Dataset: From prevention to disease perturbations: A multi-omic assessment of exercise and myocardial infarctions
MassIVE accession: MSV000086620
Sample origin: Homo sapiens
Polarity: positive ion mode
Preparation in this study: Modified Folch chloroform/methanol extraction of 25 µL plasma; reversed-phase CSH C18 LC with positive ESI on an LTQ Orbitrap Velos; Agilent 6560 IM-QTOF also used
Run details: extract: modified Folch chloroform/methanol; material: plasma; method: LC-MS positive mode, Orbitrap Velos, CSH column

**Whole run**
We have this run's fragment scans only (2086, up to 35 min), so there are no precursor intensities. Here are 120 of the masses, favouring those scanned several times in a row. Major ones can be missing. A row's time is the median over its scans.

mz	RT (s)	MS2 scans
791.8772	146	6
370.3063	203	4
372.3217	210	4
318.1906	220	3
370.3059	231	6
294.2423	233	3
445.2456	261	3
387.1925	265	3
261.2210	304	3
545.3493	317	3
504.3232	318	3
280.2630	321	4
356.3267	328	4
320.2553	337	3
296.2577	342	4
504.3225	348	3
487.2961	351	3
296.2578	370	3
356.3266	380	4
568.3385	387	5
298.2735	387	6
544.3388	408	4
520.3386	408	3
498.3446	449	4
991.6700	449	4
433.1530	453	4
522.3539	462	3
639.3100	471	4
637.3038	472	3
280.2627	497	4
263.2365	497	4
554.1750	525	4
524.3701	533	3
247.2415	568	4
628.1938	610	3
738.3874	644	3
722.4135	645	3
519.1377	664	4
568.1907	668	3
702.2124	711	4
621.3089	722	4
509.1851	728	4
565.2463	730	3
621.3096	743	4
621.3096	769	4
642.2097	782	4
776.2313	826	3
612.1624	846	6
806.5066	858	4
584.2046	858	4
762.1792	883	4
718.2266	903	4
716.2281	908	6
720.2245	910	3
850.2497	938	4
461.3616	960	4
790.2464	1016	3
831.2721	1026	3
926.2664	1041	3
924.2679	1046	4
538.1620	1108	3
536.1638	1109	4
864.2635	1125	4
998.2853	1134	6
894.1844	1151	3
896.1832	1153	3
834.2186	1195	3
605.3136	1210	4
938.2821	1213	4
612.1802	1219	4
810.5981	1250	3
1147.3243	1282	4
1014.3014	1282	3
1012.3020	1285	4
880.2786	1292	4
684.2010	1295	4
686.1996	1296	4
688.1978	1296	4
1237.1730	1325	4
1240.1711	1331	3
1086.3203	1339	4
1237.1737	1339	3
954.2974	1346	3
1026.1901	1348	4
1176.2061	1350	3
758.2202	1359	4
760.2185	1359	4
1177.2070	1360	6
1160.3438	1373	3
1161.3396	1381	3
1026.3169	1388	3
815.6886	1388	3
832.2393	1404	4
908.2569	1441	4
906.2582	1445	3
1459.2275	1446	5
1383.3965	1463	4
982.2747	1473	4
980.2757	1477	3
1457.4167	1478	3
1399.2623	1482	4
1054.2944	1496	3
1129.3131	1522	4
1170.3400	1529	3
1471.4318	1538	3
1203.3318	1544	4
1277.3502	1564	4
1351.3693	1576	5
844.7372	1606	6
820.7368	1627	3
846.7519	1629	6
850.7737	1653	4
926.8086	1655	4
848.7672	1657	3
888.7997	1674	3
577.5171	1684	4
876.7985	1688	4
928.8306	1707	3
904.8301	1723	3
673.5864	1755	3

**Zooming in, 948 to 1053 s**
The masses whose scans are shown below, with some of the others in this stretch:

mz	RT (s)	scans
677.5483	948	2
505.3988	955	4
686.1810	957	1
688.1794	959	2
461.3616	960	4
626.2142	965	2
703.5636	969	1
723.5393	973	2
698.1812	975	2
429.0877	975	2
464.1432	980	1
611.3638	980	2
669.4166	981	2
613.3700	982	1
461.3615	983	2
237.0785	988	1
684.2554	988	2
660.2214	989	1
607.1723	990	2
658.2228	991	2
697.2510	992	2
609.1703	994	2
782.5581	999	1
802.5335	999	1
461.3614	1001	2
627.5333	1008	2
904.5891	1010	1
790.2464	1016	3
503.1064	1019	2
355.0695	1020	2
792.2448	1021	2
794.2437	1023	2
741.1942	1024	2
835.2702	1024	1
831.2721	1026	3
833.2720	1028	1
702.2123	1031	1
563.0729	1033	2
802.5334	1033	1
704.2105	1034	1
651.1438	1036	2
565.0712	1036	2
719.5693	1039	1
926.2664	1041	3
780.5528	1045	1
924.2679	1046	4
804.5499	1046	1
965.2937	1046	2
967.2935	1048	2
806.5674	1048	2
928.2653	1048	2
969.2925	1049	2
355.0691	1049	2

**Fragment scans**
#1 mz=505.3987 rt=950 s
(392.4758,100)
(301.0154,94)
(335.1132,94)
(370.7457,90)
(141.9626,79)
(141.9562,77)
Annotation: Reads as siloxane background ion. A better scan would help confirm this.

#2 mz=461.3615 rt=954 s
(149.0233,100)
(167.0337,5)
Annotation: Fragments: 167.0337 C8H7O4+, 149.0233 C8H5O3+. C29H49O4+; most likely C29H48O4 as [M+H]+. No structure assigned. Class: Benzene and substituted derivatives.
Structure candidates for C29H48O4 [M+H]+, most likely first: 0.25 1-O-decyl 2-O-undecyl benzene-1,2-dicarboxylate, CCCCCCCCCCCOC(=O)c1ccccc1C(=O)OCCCCCCCCCC | 0.04 CCCCCCCCCCCCCCOC(=O)c1ccccc1C(=O)OC(C(C)C)C(C)C | 0.03 2-O-heptan-2-yl 1-O-tetradecyl benzene-1,2-dicarboxylate, CCCCCCCCCCCCCCOC(=O)c1ccccc1C(=O)OC(C)CCCCC | 0.03 1-O-decyl 2-O-(9-methyldecyl) benzene-1,2-dicarboxylate, CCCCCCCCCCOC(=O)c1ccccc1C(=O)OCCCCCCCCC(C)C | 0.65 none of these

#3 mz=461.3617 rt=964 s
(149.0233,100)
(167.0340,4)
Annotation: C29H49O4+; most likely C29H48O4 as [M+H]+. No structure assigned. Class: Benzene and substituted derivatives.
Structure candidates for C29H48O4 [M+H]+, most likely first: 0.25 1-O-decyl 2-O-undecyl benzene-1,2-dicarboxylate, CCCCCCCCCCCOC(=O)c1ccccc1C(=O)OCCCCCCCCCC | 0.04 CCCCCCCCCCCCCCOC(=O)c1ccccc1C(=O)OC(C(C)C)C(C)C | 0.03 2-O-heptan-2-yl 1-O-tetradecyl benzene-1,2-dicarboxylate, CCCCCCCCCCCCCCOC(=O)c1ccccc1C(=O)OC(C)CCCCC | 0.03 1-O-decyl 2-O-(9-methyldecyl) benzene-1,2-dicarboxylate, CCCCCCCCCCOC(=O)c1ccccc1C(=O)OCCCCCCCCC(C)C | 0.65 none of these

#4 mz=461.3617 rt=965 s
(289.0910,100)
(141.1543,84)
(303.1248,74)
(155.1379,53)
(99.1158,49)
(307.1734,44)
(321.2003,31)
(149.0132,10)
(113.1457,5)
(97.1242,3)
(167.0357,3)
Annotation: The ion is C29H49O4+. A better scan would help confirm this. Much of the strong signal is not assigned to this ion.

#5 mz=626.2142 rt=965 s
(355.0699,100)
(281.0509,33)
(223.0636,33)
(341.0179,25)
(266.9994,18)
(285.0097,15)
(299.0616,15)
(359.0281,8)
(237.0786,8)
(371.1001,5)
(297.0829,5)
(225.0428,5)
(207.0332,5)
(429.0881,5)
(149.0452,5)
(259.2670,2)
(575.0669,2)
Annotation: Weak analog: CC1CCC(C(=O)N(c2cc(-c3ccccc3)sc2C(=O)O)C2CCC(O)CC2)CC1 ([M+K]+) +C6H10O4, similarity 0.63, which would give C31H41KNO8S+.

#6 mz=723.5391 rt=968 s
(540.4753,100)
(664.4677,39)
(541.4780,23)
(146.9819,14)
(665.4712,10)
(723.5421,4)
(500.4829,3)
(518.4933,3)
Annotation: Fragment formulas: 664.4677 C36H68NNaO6P+, 146.9819 C2H5NaO4P+. [M+Na]+ of SM 34:2;O2, C39H77N2O6P.

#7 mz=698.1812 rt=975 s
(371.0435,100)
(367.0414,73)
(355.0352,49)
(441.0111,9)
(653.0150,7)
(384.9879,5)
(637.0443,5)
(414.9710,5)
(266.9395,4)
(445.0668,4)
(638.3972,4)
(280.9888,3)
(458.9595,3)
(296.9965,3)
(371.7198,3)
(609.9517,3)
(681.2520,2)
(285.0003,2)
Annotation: Reads as siloxane background ion. A better scan would help confirm this.

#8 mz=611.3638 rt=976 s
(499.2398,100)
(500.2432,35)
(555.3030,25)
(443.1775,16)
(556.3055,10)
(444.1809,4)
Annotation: Losses from the precursor: C4H8 to 555.3030. Fragments: 555.3030 C36H44O3P+, 499.2398 C32H36O3P+, 443.1775 C28H28O3P+. Tentative composition C40H52O3P+. Class: Benzene and substituted derivatives.
Structure candidates for C40H51O3P [M+H]+, most likely first: 0.10 CC(C)(C)c1ccc(OP(Oc2ccc(-c3ccccc3)cc2)Oc2ccc(C(C)(C)C)cc2C(C)(C)C)c(C(C)(C)C)c1 (in silico) | 0.90 none of these

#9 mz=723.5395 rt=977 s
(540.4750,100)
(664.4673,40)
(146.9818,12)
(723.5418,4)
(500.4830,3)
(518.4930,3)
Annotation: Losses from the precursor: C3H9N to 664.4673. Assigned ions: 664.4673 C36H68NNaO6P+, 146.9818 C2H5NaO4P+. A weak lead: SM 34:2;O2, C39H77N2O6P, [M+Na]+.

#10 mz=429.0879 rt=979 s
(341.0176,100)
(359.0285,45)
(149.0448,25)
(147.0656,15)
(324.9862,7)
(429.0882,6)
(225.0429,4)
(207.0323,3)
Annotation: Reads as siloxane background ion.

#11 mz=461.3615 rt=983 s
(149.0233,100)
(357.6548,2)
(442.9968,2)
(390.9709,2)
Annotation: Tentative composition C29H49O4+. Class: Benzene and substituted derivatives.
Structure candidates for C29H48O4 [M+H]+, most likely first: 0.18 1-O-decyl 2-O-undecyl benzene-1,2-dicarboxylate, CCCCCCCCCCCOC(=O)c1ccccc1C(=O)OCCCCCCCCCC | 0.08 1-O-decyl 2-O-(9-methyldecyl) benzene-1,2-dicarboxylate, CCCCCCCCCCOC(=O)c1ccccc1C(=O)OCCCCCCCCC(C)C | 0.05 2-O-(8-methylnonyl) 1-O-undecyl benzene-1,2-dicarboxylate, CCCCCCCCCCCOC(=O)c1ccccc1C(=O)OCCCCCCCC(C)C | 0.69 none of these

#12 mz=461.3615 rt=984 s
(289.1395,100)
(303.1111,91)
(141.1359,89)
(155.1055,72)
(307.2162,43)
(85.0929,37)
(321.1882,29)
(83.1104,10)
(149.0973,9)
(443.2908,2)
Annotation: The ion is C29H49O4+. A better scan would help confirm this. Much of the strong signal is not assigned to this ion.

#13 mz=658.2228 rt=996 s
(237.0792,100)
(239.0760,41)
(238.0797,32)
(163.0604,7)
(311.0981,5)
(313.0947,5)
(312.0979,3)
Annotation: Ranked ion formulas (unconfirmed): C31H36N3O13+, score 0.15.

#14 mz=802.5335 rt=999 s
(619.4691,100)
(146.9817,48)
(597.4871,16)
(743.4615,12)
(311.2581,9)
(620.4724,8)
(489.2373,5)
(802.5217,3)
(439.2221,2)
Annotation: C44H78NNaO8P+; most likely C44H78NO8P as [M+Na]+. No structure assigned. Class: Glycerophospholipids.

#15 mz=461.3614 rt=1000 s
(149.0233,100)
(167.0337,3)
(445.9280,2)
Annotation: C29H49O4+; most likely C29H48O4 as [M+H]+. No structure assigned. Class: Benzene and substituted derivatives.
Structure candidates for C29H48O4 [M+H]+, most likely first: 0.25 1-O-decyl 2-O-undecyl benzene-1,2-dicarboxylate, CCCCCCCCCCCOC(=O)c1ccccc1C(=O)OCCCCCCCCCC | 0.04 CCCCCCCCCCCCCCOC(=O)c1ccccc1C(=O)OC(C(C)C)C(C)C | 0.03 2-O-heptan-2-yl 1-O-tetradecyl benzene-1,2-dicarboxylate, CCCCCCCCCCCCCCOC(=O)c1ccccc1C(=O)OC(C)CCCCC | 0.03 1-O-decyl 2-O-(9-methyldecyl) benzene-1,2-dicarboxylate, CCCCCCCCCCOC(=O)c1ccccc1C(=O)OCCCCCCCCC(C)C | 0.65 none of these

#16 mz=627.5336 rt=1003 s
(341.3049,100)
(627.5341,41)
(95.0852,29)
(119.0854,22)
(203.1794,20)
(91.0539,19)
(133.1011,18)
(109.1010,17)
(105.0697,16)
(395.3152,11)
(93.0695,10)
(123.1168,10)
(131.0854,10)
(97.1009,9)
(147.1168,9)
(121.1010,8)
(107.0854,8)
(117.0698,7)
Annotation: Assigned product ions: 341.3049 C21H41O3+, 95.0852 C7H11+. Tentative composition C41H71O4+.

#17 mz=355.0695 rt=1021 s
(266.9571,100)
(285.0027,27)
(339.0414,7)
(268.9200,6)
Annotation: Reads as inorganic or metal-containing ion.

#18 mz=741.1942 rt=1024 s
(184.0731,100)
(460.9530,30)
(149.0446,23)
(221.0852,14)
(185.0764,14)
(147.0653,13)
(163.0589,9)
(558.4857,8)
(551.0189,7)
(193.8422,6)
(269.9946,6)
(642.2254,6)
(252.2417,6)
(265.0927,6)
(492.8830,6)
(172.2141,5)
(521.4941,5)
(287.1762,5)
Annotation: By mass alone: 149.0446 C5H9O5+, 147.0653 C6H11O4+.

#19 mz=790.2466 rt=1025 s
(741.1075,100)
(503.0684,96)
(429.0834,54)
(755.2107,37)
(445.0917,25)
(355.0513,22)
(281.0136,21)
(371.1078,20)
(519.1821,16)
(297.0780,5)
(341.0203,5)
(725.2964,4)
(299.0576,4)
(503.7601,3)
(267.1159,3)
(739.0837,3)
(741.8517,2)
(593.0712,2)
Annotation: Reads as siloxane background ion. A better scan would help confirm this.

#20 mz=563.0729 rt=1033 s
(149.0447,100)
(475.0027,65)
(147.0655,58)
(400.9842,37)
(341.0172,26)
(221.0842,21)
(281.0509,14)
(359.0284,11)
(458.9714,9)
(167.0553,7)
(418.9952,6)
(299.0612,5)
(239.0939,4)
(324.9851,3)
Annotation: Reads as siloxane background ion.

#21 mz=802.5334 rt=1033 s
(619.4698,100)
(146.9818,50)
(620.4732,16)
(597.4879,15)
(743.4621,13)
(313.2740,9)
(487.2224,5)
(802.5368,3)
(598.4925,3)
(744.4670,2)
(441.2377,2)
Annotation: Peaks explained: 743.4621 C41H69NaO8P+, 597.4879 C39H65O4+, 146.9818 C2H5NaO4P+. C44H78NNaO8P+; most likely C44H78NO8P as [M+Na]+. No structure assigned. Class: Glycerophospholipids.

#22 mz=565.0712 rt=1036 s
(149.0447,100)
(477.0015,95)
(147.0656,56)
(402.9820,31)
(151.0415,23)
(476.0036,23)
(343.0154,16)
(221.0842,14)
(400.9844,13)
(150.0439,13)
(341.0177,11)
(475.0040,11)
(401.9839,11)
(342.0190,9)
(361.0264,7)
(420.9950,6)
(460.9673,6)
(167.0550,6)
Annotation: Reads as siloxane background ion.

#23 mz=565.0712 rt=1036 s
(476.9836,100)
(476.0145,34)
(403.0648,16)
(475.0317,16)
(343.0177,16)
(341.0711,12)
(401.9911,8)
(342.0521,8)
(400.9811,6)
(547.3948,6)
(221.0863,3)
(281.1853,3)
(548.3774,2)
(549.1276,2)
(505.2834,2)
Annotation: Reads as siloxane background ion. A better scan would help confirm this.

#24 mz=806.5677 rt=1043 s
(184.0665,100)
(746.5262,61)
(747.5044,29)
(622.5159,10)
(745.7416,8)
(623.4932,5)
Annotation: Tentative composition C46H81NO8P+. A better scan would help confirm this.

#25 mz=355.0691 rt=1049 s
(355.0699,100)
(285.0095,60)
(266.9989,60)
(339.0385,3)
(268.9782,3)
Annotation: Reads as siloxane background ion.

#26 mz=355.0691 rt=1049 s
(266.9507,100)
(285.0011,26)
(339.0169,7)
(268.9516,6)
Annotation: Reads as siloxane background ion. A better scan would help confirm this.

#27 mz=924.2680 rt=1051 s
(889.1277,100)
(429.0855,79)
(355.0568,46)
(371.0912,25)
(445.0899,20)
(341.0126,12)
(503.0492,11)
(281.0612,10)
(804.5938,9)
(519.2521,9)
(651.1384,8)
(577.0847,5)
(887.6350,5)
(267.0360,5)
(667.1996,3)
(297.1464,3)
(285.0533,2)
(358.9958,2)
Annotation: Reads as siloxane background ion. A better scan would help confirm this.

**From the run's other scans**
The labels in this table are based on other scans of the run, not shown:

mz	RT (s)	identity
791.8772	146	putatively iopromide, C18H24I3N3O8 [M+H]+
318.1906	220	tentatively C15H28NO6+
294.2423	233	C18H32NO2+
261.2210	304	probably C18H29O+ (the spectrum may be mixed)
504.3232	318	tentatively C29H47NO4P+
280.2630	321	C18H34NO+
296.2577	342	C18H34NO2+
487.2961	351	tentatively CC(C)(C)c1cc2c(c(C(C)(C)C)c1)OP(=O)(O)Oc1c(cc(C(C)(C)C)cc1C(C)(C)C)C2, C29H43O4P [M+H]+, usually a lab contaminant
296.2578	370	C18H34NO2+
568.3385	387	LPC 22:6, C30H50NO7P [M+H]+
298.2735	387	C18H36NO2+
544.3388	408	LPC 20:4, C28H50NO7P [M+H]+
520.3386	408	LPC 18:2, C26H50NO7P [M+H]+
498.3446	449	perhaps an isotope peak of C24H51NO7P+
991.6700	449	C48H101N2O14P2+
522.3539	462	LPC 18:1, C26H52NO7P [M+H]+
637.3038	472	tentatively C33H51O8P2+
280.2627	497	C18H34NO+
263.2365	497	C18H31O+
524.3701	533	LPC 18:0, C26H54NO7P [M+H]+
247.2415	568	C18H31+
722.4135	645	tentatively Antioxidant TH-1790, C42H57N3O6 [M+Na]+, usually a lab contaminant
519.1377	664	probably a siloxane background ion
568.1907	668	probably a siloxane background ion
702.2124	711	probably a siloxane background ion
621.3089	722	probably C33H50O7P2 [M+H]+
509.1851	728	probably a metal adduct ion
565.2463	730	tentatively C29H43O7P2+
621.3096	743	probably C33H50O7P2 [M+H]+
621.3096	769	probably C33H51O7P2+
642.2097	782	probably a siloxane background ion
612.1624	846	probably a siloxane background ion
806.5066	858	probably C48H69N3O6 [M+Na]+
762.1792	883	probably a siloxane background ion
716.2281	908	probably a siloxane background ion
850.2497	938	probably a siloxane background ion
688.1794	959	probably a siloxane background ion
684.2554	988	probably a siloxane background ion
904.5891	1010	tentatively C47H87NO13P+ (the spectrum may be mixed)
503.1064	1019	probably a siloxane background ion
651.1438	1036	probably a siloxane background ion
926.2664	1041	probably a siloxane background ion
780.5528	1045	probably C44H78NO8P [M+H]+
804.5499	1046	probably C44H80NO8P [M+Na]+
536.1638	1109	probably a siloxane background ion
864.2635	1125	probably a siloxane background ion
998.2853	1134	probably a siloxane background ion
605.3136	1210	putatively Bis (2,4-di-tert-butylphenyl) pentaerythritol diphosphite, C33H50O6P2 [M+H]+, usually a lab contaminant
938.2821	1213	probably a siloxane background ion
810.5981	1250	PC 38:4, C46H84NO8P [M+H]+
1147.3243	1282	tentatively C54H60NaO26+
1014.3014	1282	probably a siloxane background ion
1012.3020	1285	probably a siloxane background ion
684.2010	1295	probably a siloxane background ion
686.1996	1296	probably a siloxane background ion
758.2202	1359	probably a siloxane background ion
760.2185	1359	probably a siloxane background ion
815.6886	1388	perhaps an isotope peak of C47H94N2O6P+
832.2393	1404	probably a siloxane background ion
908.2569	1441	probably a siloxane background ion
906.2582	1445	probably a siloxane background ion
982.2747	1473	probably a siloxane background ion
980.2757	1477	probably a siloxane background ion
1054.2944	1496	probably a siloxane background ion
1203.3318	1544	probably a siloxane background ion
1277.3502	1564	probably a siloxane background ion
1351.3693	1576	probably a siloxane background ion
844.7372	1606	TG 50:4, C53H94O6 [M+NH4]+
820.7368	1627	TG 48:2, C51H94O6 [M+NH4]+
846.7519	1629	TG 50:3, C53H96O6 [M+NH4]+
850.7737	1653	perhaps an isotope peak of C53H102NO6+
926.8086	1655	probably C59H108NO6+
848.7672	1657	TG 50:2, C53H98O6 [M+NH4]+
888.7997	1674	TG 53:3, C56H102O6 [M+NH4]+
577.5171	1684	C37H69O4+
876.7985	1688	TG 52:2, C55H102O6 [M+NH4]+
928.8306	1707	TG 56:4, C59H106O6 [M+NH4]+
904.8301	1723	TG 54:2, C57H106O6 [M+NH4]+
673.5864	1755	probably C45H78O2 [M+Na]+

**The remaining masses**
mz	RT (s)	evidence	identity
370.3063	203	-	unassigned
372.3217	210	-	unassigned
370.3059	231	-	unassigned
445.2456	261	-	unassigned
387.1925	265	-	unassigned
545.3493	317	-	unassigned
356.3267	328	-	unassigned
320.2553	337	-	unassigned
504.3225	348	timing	probably [M+NH4]+ of the molecule that gives 487.2961 (C29H43O4P), usually a lab contaminant
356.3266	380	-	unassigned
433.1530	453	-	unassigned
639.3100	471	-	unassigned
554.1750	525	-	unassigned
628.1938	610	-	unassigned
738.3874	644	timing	probably [M+K]+ of the molecule that gives 722.4135 (tentatively Antioxidant TH-1790), usually a lab contaminant
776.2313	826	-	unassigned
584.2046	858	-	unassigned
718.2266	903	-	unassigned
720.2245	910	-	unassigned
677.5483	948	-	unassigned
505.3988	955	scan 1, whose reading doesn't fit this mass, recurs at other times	unassigned (perhaps background, or a peak's tail)
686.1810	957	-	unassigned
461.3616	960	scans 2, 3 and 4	probably C29H48O4 [M+H]+
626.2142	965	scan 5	unassigned
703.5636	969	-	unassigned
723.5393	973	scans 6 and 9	SM 34:2;O2, C39H77N2O6P [M+Na]+
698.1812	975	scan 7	probably a siloxane background ion
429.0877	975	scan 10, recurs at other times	probably a siloxane background ion (perhaps background, or a peak's tail)
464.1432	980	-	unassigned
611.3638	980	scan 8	tentatively C40H52O3P+
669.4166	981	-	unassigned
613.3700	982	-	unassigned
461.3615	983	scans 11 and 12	tentatively C29H49O4+
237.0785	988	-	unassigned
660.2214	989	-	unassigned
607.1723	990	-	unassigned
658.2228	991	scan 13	unassigned
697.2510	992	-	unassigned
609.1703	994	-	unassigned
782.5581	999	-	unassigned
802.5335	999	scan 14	probably C44H78NO8P [M+Na]+
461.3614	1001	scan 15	probably C29H48O4 [M+H]+
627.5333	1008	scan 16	tentatively C41H71O4+
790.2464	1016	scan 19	probably a siloxane background ion
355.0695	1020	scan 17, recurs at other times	probably an inorganic or metal-containing ion (perhaps background, or a peak's tail)
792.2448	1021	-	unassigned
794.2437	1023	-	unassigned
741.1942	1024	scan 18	unassigned
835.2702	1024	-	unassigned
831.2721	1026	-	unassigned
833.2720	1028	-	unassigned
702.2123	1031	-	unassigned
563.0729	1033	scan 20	probably a siloxane background ion
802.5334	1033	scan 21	probably C44H78NO8P [M+Na]+
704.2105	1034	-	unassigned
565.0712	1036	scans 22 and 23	probably a siloxane background ion
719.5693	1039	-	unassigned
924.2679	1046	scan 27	probably a siloxane background ion
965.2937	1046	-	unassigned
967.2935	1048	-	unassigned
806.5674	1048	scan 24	tentatively C46H81NO8P+
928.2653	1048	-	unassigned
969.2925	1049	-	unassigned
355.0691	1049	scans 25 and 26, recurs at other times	probably a siloxane background ion (perhaps background, or a peak's tail)
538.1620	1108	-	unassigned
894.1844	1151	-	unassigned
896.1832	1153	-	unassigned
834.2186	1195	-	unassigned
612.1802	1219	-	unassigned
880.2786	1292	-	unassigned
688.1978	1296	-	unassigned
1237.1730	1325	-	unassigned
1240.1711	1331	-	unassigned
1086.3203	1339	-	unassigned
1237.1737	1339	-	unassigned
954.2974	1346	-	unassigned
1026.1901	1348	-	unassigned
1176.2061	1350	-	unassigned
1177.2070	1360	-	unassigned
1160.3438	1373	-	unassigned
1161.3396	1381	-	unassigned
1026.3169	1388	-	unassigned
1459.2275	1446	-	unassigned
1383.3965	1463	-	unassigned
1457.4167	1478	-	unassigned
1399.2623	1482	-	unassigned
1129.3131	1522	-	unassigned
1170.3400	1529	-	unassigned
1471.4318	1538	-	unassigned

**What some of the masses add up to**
- At 351 s, 2 masses probably come from one molecule, tentatively CC(C)(C)c1cc2c(c(C(C)(C)C)c1)OP(=O)(O)Oc1c(cc(C(C)(C)C)cc1C(C)(C)C)C2 (C29H43O4P), usually a lab contaminant: 487.2961 [M+H]+ and 504.3225 [M+NH4]+.
- At 645 s, 2 masses probably come from one molecule, tentatively Antioxidant TH-1790 (C42H57N3O6), usually a lab contaminant: 722.4135 [M+Na]+ and 738.3874 [M+K]+.